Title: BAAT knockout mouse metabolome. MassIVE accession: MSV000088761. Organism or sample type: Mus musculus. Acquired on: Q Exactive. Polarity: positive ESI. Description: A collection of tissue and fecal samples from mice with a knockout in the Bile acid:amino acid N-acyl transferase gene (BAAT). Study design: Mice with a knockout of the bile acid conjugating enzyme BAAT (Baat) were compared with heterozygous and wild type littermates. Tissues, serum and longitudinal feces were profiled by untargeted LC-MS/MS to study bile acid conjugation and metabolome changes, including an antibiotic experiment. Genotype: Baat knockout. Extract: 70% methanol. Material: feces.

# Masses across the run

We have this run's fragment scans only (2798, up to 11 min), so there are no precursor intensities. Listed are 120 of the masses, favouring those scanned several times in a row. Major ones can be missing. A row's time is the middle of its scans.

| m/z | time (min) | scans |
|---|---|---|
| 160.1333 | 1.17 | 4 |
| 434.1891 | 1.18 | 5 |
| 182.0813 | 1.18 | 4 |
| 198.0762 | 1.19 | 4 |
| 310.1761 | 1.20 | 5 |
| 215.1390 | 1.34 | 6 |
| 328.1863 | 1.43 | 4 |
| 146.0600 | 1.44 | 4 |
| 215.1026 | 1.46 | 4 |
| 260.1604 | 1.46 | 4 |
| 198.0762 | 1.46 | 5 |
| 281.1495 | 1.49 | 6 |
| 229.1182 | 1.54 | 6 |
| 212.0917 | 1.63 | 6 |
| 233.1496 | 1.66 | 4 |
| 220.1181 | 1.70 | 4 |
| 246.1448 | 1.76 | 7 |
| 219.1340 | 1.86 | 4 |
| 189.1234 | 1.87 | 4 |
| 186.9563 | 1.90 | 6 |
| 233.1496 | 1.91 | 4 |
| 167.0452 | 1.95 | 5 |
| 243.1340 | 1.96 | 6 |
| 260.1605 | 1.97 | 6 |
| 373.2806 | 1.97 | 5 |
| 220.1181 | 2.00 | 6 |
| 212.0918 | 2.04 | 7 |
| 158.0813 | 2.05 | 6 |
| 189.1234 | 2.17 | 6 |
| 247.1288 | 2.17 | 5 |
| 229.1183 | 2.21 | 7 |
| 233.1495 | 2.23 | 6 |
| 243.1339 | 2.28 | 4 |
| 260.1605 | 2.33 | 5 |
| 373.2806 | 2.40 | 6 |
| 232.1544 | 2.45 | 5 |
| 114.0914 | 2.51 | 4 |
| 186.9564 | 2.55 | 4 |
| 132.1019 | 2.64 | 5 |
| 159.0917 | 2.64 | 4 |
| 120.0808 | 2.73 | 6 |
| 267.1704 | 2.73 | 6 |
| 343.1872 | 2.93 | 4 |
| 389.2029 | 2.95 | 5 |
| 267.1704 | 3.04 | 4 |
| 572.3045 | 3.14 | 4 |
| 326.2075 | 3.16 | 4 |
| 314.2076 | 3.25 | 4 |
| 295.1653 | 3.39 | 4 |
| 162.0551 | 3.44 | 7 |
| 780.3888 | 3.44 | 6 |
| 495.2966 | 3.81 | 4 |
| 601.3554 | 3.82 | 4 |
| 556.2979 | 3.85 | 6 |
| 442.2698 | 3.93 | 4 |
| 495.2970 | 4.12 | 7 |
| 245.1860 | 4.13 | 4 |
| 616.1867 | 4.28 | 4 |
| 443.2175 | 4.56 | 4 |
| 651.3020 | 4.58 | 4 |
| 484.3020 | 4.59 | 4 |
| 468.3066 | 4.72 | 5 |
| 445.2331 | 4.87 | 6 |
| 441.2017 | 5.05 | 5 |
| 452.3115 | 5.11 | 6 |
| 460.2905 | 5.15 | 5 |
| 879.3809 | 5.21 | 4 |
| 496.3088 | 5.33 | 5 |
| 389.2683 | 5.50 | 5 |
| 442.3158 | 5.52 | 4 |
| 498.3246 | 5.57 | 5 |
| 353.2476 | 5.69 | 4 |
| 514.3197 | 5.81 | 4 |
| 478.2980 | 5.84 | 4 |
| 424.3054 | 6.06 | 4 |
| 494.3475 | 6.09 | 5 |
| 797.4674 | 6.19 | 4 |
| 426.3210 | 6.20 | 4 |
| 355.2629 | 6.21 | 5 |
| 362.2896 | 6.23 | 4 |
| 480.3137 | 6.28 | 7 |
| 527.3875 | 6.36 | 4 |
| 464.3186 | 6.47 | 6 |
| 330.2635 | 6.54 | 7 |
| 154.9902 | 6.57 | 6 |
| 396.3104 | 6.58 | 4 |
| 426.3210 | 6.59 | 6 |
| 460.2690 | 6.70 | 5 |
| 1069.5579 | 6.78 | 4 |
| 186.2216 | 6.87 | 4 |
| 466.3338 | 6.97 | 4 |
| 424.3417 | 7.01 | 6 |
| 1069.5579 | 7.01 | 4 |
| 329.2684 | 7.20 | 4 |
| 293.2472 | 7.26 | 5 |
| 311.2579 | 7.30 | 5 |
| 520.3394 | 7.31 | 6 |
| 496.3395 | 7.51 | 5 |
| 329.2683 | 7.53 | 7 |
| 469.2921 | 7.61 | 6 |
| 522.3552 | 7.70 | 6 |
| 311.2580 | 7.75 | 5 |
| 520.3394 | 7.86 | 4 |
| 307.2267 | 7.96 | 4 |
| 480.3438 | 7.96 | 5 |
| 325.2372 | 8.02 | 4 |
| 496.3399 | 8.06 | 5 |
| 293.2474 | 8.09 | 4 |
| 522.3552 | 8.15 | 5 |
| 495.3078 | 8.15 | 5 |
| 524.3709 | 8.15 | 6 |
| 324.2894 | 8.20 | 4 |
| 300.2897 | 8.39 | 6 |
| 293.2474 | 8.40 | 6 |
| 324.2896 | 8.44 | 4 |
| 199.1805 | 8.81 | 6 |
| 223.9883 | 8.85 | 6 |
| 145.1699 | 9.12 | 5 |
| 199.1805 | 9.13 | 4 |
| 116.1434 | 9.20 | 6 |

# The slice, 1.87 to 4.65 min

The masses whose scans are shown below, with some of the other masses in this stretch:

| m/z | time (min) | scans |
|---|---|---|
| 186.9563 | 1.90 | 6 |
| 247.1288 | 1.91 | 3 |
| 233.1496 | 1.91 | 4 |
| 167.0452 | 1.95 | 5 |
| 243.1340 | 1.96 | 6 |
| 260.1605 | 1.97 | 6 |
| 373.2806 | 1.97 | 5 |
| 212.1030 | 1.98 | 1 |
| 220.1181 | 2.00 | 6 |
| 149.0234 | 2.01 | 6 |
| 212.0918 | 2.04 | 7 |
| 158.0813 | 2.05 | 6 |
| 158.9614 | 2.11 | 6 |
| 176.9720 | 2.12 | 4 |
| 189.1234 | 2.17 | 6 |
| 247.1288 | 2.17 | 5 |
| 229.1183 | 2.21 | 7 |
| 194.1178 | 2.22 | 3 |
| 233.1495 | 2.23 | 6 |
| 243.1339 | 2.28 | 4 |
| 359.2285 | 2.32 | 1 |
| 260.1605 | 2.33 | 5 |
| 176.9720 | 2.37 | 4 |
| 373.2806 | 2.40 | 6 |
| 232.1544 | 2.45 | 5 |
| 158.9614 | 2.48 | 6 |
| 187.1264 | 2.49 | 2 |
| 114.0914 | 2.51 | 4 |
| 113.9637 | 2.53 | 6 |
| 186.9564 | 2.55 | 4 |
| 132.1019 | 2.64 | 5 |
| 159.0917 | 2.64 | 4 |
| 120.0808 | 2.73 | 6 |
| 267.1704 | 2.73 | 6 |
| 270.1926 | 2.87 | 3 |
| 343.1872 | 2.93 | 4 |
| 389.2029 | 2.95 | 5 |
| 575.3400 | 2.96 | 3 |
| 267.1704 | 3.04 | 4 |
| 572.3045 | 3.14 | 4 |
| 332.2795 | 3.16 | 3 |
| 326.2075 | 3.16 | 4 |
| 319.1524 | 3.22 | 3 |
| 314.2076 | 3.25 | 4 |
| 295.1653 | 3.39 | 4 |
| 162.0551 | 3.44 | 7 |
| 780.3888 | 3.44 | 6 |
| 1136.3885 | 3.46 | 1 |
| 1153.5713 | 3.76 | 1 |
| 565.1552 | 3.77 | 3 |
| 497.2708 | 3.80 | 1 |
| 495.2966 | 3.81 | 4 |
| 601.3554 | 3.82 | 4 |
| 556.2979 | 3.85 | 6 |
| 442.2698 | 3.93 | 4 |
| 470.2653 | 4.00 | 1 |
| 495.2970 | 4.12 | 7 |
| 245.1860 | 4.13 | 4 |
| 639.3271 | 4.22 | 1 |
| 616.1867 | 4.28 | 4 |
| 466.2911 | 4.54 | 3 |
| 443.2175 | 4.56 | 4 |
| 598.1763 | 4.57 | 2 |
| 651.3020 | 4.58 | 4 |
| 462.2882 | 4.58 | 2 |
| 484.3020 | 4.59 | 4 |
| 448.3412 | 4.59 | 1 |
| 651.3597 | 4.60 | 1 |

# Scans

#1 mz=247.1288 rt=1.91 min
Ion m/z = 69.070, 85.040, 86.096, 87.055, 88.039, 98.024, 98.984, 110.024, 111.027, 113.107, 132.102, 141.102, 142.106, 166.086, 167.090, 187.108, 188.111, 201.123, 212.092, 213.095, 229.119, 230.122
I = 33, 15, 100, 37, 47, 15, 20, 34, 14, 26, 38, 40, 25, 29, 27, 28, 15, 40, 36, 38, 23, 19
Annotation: C10H19N2O5+; most likely C10H18N2O5 as [M+H]+. No structure assigned. (p = 1.00). Likely class: Carboxylic acids and derivatives.
Structure candidates for C10H18N2O5 [M+H]+, most likely first:
0.23 Asp-Ile, CCC(C)C(NC(=O)C(N)CC(=O)O)C(=O)O
0.15 aspartylleucine, CC(C)CC(NC(=O)C(N)CC(=O)O)C(=O)O
0.62 other
Annotated peaks:
m/z 69.070 C5H9+
m/z 85.040 C3H5N2O+
m/z 86.096 C5H12N+
m/z 87.055 C3H7N2O+
m/z 88.039 C3H6NO2+
m/z 98.024 C4H4NO2+
m/z 110.024 C5H4NO2+
m/z 113.107 C6H13N2+
m/z 132.102 C6H14NO2+
m/z 141.102 C7H13N2O+
m/z 166.086 C9H12NO2+
m/z 187.108 C8H15N2O3+ (C2H4O2 lost)
m/z 201.123 C9H17N2O3+ (CH2O2 lost)
m/z 212.092 C10H14NO4+ (H2O + NH3 lost)
m/z 229.119 C10H17N2O4+ (H2O lost)

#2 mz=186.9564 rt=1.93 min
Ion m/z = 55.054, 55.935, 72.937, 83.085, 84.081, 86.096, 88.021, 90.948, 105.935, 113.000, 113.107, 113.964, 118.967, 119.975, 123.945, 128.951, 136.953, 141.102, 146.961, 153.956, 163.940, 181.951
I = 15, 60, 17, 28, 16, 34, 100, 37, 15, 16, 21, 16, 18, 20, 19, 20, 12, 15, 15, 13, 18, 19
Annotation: Reads as inorganic or metal-containing ion. (p = 0.80)

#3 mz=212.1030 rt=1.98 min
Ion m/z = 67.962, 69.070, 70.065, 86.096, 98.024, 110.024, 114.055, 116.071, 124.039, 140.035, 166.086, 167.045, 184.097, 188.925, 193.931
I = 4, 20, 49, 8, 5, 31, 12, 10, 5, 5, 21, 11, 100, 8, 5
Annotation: Composition C9H14N3O3+; not identified further. (p = 0.98).
Structure candidates for C9H13N3O3 [M+H]+, most likely first:
0.19 CC1(CC(=O)N2CCCC2C(=O)O)N=N1 (in silico)
0.81 other
Annotated peaks:
m/z 69.070 C5H9+
m/z 70.065 C4H8N+
m/z 86.096 C5H12N+
m/z 98.024 C4H4NO2+
m/z 110.024 C5H4NO2+
m/z 114.055 C5H8NO2+ (C4H6N2O lost)
m/z 116.071 C5H10NO2+ (C4H4N2O lost)
m/z 124.039 C6H6NO2+ (C3H8N2O lost)
m/z 140.035 C6H6NO3+ (C3H8N2 lost)
m/z 167.045 C7H7N2O3+ (C2H7N lost)

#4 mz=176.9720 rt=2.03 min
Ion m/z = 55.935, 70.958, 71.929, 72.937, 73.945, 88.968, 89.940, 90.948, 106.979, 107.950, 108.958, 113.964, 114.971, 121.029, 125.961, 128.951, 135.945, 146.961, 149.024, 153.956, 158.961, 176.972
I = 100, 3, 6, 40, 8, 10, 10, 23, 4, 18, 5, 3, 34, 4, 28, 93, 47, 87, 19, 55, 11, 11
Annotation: Reads as inorganic or metal-containing ion. (p = 0.80)

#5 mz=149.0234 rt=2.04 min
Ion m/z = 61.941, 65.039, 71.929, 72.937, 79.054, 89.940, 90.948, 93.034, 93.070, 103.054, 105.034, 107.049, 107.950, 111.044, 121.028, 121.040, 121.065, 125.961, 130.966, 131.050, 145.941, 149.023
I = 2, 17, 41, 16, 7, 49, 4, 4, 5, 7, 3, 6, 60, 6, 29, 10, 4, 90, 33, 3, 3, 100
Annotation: Reads as inorganic or metal-containing ion. (p = 0.80)

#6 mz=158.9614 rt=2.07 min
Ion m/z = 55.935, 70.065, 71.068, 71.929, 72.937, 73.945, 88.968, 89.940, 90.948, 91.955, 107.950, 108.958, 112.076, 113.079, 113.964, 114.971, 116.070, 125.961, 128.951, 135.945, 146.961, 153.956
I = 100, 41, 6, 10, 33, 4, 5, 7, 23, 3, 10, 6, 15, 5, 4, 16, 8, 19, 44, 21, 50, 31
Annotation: Reads as salt cluster ion. (p = 0.97)

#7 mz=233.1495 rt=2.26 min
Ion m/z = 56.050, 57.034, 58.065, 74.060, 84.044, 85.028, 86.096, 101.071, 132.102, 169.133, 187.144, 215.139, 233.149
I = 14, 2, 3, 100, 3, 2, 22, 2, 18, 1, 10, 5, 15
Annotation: C10H21N2O4+; most likely C10H20N2O4 as [M+H]+. No structure assigned. (p = 0.99). Likely class: Carboxylic acids and derivatives.
Annotated peaks:
m/z 56.050 C3H6N+
m/z 74.060 C3H8NO+
m/z 86.096 C5H12N+
m/z 132.102 C6H14NO2+
m/z 187.144 C9H19N2O2+ (CH2O2 lost)
m/z 215.139 C10H19N2O3+ (H2O lost)
m/z 233.149 C10H21N2O4+ (precursor)

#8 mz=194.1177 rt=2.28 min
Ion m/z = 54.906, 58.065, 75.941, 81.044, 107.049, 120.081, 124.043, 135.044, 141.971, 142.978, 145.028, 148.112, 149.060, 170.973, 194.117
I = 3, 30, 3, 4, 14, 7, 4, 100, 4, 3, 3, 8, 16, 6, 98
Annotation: [M]+ of C11H16NO2; best candidate, uncertain: (4-carboxyphenyl)methyl-trimethylazanium, C[N+](C)(C)Cc1ccc(C(=O)O)cc1. (p = 0.55).
Structure candidates for C11H16NO2 [M]+, most likely first:
0.55 (4-carboxyphenyl)methyl-trimethylazanium, C[N+](C)(C)Cc1ccc(C(=O)O)cc1
0.06 (3-carboxyphenyl)methyl-trimethylazanium, C[N+](C)(C)Cc1cccc(C(=O)O)c1
0.39 other
Annotated peaks:
m/z 58.065 C3H8N+
m/z 107.049 C7H7O+ (C4H9NO lost)
m/z 120.081 C8H10N+ (C3H6O2 lost)
m/z 135.044 C8H7O2+ (C3H9N lost)
m/z 148.112 C10H14N+ (CH2O2 lost)
m/z 149.060 C9H9O2+ (C2H7N lost)
m/z 194.117 C11H16NO2+ (precursor)

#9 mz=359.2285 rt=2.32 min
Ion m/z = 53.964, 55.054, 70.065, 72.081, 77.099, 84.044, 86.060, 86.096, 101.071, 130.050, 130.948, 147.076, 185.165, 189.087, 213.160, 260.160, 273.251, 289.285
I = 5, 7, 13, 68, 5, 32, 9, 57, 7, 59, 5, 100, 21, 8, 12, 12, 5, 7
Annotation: C16H31N4O5+; most likely C16H30N4O5 as [M+H]+. No structure assigned. (p = 1.00). Likely class: Polypeptides.
Structure candidates for C16H30N4O5 [M+H]+, most likely first:
0.21 Val-Leu-Gln, CC(C)CC(NC(=O)C(N)C(C)C)C(=O)NC(CCC(N)=O)C(=O)O
0.12 Val-Ile-Gln, CCC(C)C(NC(=O)C(N)C(C)C)C(=O)NC(CCC(N)=O)C(=O)O
0.67 other
Annotated peaks:
m/z 55.054 C4H7+
m/z 70.065 C4H8N+
m/z 72.081 C4H10N+
m/z 84.044 C4H6NO+
m/z 86.060 C4H8NO+
m/z 86.096 C5H12N+
m/z 101.071 C4H9N2O+
m/z 130.050 C5H8NO3+
m/z 147.076 C5H11N2O3+
m/z 185.165 C10H21N2O+
m/z 189.087 C7H13N2O4+
m/z 213.160 C11H21N2O2+
m/z 260.160 C11H22N3O4+ (C5H9NO lost)

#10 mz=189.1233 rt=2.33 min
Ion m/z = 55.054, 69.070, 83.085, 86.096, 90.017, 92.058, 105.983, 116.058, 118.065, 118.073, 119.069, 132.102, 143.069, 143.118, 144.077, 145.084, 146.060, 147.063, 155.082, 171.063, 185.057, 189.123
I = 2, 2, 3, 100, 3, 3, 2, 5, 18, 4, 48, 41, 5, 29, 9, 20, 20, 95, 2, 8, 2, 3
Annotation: [M+H]+ of C8H16N2O3; a weak lead is Gly-Ile, CCC(C)C(NC(=O)CN)C(=O)O or something close to it. (p = 0.58). Likely class: Carboxylic acids and derivatives.
Annotated peaks:
m/z 86.096 C5H12N+
m/z 118.065 C8H8N+
m/z 132.102 C6H14NO2+ (C2H3NO lost)
m/z 143.118 C7H15N2O+ (CH2O2 lost)
m/z 189.123 C8H17N2O3+ (precursor)

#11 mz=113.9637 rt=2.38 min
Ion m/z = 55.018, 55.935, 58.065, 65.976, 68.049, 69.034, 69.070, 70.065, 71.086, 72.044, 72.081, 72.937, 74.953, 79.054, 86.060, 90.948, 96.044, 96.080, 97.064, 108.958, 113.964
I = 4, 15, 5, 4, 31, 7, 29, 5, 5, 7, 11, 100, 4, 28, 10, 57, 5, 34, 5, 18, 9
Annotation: Likely iron adduct ion: FeC2H4NO+. (p = 0.97)

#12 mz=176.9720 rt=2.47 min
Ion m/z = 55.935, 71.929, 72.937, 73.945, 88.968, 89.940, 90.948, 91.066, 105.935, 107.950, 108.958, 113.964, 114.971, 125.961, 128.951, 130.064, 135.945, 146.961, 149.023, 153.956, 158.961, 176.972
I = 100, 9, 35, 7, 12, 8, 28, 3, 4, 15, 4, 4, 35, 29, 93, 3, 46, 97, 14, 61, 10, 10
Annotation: Reads as inorganic or metal-containing ion. (p = 0.80)

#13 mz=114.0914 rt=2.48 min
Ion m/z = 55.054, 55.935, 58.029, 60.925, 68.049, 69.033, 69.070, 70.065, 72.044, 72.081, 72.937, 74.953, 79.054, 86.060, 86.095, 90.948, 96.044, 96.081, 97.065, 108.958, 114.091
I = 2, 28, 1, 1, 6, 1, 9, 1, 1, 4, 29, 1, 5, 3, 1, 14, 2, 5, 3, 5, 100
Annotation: C6H12NO+; most likely C6H11NO as [M+H]+. No structure assigned.

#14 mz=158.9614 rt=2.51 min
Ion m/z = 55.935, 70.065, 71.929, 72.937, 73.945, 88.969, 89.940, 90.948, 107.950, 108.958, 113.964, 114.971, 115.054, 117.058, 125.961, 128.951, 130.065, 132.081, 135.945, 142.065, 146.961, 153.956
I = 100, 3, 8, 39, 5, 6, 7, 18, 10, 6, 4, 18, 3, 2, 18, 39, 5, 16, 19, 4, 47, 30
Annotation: Reads as salt cluster ion. (p = 0.80)

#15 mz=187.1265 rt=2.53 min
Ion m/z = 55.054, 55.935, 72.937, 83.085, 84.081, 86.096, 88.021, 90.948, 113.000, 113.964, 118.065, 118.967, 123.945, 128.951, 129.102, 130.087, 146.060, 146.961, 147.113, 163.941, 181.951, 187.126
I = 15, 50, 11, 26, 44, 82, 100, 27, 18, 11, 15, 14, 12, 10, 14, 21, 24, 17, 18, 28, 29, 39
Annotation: Best ion formula, uncertain: C9H19N2S+. This spectrum alone may not be enough to confirm it. Some main peaks are unassigned, so the spectrum may be mixed.

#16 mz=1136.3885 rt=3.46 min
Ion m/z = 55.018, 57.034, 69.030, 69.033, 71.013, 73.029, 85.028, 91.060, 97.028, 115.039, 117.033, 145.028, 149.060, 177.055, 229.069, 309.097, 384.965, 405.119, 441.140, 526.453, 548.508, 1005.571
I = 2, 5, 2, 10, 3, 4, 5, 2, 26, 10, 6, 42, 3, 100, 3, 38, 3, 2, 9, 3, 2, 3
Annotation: By mass alone: 115.039 C5H7O3+, 97.028 C5H5O2+, 69.033 C4H5O+. No confident formula. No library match.

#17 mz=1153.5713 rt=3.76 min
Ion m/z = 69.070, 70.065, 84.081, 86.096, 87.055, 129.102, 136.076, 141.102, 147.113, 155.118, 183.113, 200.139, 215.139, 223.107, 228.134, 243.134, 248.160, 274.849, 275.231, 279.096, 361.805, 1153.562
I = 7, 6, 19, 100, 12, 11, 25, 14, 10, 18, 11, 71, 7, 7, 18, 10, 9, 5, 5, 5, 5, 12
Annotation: By mass alone: 155.118 C8H15N2O+, 147.113 C6H15N2O2+, 141.102 C7H13N2O+, 136.076 C8H10NO+, 129.102 C6H13N2O+, 87.055 C3H7N2O+, 86.096 C5H12N+, 84.081 C5H10N+, 70.065 C4H8N+, 69.070 C5H9+. Commonly read as 136.076 (tyrosine immonium), 86.096 (leucine or isoleucine immonium), 84.081 (lysine or pipecolate immonium), though other structures fit. No confident formula. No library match.

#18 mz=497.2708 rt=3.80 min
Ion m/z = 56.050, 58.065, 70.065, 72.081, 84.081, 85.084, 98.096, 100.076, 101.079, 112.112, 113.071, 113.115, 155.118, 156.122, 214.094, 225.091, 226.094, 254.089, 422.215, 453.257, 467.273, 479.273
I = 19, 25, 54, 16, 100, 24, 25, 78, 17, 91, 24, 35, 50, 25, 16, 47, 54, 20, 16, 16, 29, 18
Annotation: By mass alone: 155.118 C8H15N2O+, 113.071 C5H9N2O+, 112.112 C7H14N+, 100.076 C5H10NO+, 98.096 C6H12N+, 84.081 C5H10N+, 72.081 C4H10N+, 70.065 C4H8N+, 58.065 C3H8N+, 56.050 C3H6N+. Commonly read as 84.081 (lysine or pipecolate immonium), 70.065 (proline immonium), though other structures fit. No confident formula. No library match.

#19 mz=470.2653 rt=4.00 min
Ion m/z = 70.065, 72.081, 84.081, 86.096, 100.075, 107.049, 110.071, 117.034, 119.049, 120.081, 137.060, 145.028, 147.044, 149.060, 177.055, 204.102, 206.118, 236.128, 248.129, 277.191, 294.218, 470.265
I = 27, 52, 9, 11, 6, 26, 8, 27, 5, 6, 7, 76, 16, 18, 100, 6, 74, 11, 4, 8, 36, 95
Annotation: C26H36N3O5+; most likely C26H35N3O5 as [M+H]+. No structure assigned. (p = 0.86).
Structure candidates for C26H35N3O5 [M+H]+, most likely first:
0.05 COc1cc(C=CC(=O)N(CCCCNCCCN)C(=O)CCc2ccc(O)cc2)ccc1O (in silico)
0.03 COc1cc(C=CC(=O)NCCCCNCCCNC(=O)CCc2ccc(O)cc2)ccc1O (in silico)
0.03 COc1cc(C=CC(=O)N(CCCCN)CCCNC(=O)CCc2ccc(O)cc2)ccc1O (in silico)
0.89 other
Annotated peaks:
m/z 70.065 C4H8N+
m/z 72.081 C4H10N+
m/z 84.081 C5H10N+
m/z 86.096 C5H12N+
m/z 100.075 C5H10NO+
m/z 107.049 C7H7O+
m/z 110.071 C5H8N3+
m/z 117.034 C8H5O+
m/z 119.049 C8H7O+
m/z 120.081 C8H10N+
m/z 137.060 C8H9O2+
m/z 145.028 C9H5O2+
m/z 147.044 C9H7O2+
m/z 149.060 C9H9O2+
m/z 177.055 C10H9O3+
m/z 204.102 C12H14NO2+
m/z 206.118 C12H16NO2+
m/z 236.128 C13H18NO3+
m/z 277.191 C16H25N2O2+
m/z 294.218 C16H28N3O2+
m/z 470.265 C26H36N3O5+ (precursor)

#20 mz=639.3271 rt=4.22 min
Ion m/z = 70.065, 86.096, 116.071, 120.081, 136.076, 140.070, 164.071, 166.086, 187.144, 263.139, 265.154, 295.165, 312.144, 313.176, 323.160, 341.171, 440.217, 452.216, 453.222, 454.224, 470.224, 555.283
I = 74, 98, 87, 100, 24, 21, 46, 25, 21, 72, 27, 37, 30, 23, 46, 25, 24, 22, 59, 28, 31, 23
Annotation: By mass alone: 166.086 C9H12NO2+, 140.070 C7H10NO2+, 136.076 C8H10NO+, 120.081 C8H10N+, 116.071 C5H10NO2+, 86.096 C5H12N+, 70.065 C4H8N+. Commonly read as 136.076 (tyrosine immonium), 120.081 (phenylalanine immonium), 86.096 (leucine or isoleucine immonium), though other structures fit. No confident formula. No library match.

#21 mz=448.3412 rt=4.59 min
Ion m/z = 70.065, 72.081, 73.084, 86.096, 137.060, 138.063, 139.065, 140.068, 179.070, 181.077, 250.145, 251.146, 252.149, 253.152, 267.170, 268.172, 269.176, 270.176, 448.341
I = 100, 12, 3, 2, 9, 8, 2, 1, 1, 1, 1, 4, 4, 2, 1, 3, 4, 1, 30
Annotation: By mass alone: 137.060 C8H9O2+, 72.081 C4H10N+, 70.065 C4H8N+. Commonly read as 70.065 (proline immonium), though other structures fit. Ranked ion formulas (unconfirmed): C27H46NO4+, score 0.49. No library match.

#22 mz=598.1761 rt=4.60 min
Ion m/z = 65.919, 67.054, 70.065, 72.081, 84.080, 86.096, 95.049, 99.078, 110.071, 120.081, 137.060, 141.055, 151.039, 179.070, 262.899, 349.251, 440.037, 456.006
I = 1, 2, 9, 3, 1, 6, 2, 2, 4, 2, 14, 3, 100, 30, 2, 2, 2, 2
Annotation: Best ion formula, uncertain: C26H32NO15+. (p = 0.74).
Annotated peaks:
m/z 137.060 C8H9O2+
m/z 151.039 C8H7O3+
m/z 179.070 C10H11O3+

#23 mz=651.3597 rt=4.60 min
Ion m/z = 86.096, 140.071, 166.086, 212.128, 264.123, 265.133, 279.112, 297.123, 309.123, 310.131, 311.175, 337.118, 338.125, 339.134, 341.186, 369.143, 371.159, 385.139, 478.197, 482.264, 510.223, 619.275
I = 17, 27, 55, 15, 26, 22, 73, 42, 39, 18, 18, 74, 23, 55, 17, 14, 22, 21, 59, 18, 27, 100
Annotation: By mass alone: 166.086 C9H12NO2+, 140.071 C7H10NO2+, 86.096 C5H12N+. Commonly read as 86.096 (leucine or isoleucine immonium), though other structures fit. No confident formula. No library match.

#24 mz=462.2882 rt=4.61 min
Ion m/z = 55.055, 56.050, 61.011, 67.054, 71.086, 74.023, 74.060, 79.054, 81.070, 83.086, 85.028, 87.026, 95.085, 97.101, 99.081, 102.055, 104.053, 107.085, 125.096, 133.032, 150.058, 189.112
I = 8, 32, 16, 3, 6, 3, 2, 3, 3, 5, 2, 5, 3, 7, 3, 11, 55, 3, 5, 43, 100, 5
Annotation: Best ion formula, uncertain: C23H44NO6S+. (p = 0.72).
Annotated peaks:
m/z 55.055 C4H7+
m/z 56.050 C3H6N+
m/z 61.011 C2H5S+
m/z 71.086 C5H11+
m/z 83.086 C6H11+
m/z 87.026 C4H7S+
m/z 97.101 C7H13+
m/z 102.055 C4H8NO2+
m/z 104.053 C4H10NS+
m/z 125.096 C8H13O+
m/z 133.032 C5H9O2S+
m/z 150.058 C5H12NO2S+
m/z 189.112 C9H17O4+

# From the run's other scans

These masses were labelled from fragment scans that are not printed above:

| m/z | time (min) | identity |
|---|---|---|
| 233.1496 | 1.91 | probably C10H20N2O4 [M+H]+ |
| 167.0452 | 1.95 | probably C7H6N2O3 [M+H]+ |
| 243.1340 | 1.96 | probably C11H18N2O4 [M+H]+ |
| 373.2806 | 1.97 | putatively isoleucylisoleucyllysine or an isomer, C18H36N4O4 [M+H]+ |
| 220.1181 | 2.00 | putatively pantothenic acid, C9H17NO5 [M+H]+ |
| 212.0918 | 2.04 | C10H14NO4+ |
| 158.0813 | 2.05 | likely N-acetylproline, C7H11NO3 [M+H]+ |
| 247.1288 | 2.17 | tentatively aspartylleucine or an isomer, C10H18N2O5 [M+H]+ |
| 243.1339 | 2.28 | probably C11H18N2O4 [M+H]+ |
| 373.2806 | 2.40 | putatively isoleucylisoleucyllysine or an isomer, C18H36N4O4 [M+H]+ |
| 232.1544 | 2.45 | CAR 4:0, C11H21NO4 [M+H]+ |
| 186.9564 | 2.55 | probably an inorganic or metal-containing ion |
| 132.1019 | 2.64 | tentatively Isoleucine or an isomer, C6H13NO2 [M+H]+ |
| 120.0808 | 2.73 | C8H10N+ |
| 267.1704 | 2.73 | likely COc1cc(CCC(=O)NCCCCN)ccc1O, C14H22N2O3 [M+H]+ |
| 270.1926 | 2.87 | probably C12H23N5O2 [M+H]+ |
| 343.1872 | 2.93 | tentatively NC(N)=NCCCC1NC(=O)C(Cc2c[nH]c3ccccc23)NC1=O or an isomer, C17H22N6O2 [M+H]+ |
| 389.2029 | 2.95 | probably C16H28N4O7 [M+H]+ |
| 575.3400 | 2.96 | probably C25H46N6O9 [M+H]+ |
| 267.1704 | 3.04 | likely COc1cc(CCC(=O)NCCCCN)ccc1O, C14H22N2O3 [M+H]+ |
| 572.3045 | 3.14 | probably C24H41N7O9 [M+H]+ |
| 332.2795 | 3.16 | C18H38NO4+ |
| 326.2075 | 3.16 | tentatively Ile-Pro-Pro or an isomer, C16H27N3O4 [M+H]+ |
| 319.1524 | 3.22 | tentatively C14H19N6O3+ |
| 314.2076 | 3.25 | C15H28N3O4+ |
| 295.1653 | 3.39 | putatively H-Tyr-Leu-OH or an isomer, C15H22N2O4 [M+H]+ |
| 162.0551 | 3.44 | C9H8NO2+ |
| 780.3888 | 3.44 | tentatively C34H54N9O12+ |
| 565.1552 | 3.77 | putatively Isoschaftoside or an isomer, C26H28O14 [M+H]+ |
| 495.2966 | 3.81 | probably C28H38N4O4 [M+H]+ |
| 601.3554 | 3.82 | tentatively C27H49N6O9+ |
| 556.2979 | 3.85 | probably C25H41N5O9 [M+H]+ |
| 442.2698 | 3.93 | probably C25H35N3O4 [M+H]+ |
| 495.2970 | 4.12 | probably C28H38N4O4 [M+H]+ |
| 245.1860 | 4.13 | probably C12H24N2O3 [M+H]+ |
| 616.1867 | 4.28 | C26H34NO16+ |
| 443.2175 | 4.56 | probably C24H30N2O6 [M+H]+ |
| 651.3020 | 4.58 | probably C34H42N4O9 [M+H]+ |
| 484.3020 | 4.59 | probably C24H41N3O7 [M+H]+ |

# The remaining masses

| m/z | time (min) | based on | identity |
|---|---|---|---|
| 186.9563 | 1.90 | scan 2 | probably an inorganic or metal-containing ion |
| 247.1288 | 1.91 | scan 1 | probably C10H18N2O5 [M+H]+ |
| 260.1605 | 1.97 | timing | probably [M+NH4]+ of the molecule that gives 243.1340 (C11H18N2O4) |
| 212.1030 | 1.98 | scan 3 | C9H14N3O3+ |
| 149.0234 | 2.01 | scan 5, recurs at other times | probably an inorganic or metal-containing ion (perhaps background, or a peak's tail) |
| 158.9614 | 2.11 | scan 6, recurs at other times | probably a salt cluster ion (perhaps background, or a peak's tail) |
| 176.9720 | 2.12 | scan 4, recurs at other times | probably an inorganic or metal-containing ion (perhaps background, or a peak's tail) |
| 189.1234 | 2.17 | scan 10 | tentatively Gly-Ile or an isomer, C8H16N2O3 [M+H]+ |
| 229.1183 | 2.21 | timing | probably [M+H-H2O]+ of the molecule that gives 247.1288 (tentatively aspartylleucine or an isomer) |
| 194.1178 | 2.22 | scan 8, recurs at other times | tentatively (4-carboxyphenyl)methyl-trimethylazanium, C11H16NO2 [M]+, usually a lab contaminant (perhaps background, or a peak's tail) |
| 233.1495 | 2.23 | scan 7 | probably C10H20N2O4 [M+H]+ |
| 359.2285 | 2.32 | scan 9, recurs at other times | probably C16H30N4O5 [M+H]+ (perhaps background, or a peak's tail) |
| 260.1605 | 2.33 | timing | probably [M+NH4]+ of the molecule that gives 243.1339 (C11H18N2O4) |
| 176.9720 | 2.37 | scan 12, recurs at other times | probably an inorganic or metal-containing ion (perhaps background, or a peak's tail) |
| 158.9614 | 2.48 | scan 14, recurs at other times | probably a salt cluster ion (perhaps background, or a peak's tail) |
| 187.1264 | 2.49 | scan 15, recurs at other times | tentatively C9H19N2S+ (the spectrum may be mixed) (perhaps background, or a peak's tail) |
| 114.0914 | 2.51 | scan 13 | probably C6H11NO [M+H]+ |
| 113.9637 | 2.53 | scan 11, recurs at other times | probably an iron adduct ion (perhaps background, or a peak's tail) |
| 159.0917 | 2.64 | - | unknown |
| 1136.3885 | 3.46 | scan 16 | unknown |
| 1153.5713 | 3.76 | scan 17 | unknown |
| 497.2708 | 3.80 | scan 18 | unknown |
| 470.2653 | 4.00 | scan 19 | probably C26H35N3O5 [M+H]+ |
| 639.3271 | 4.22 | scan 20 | unknown |
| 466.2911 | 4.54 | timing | probably [M+H-H2O]+ of the molecule that gives 484.3020 (C24H41N3O7) |
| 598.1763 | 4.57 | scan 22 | tentatively C26H32NO15+ |
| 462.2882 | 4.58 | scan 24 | tentatively C23H44NO6S+ |
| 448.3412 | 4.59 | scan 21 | unknown |
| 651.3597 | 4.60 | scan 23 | unknown |

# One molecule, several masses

- At 1.96 min, 2 masses probably come from one molecule, C11H18N2O4: 243.1340 [M+H]+ and 260.1605 [M+NH4]+.
- At 2.17 min, 2 masses probably come from one molecule, tentatively aspartylleucine or an isomer (C10H18N2O5): 247.1288 [M+H]+ and 229.1183 [M+H-H2O]+.
- At 2.28 min, 2 masses probably come from one molecule, C11H18N2O4: 243.1339 [M+H]+ and 260.1605 [M+NH4]+.
- At 4.59 min, 2 masses probably come from one molecule, C24H41N3O7: 484.3020 [M+H]+ and 466.2911 [M+H-H2O]+.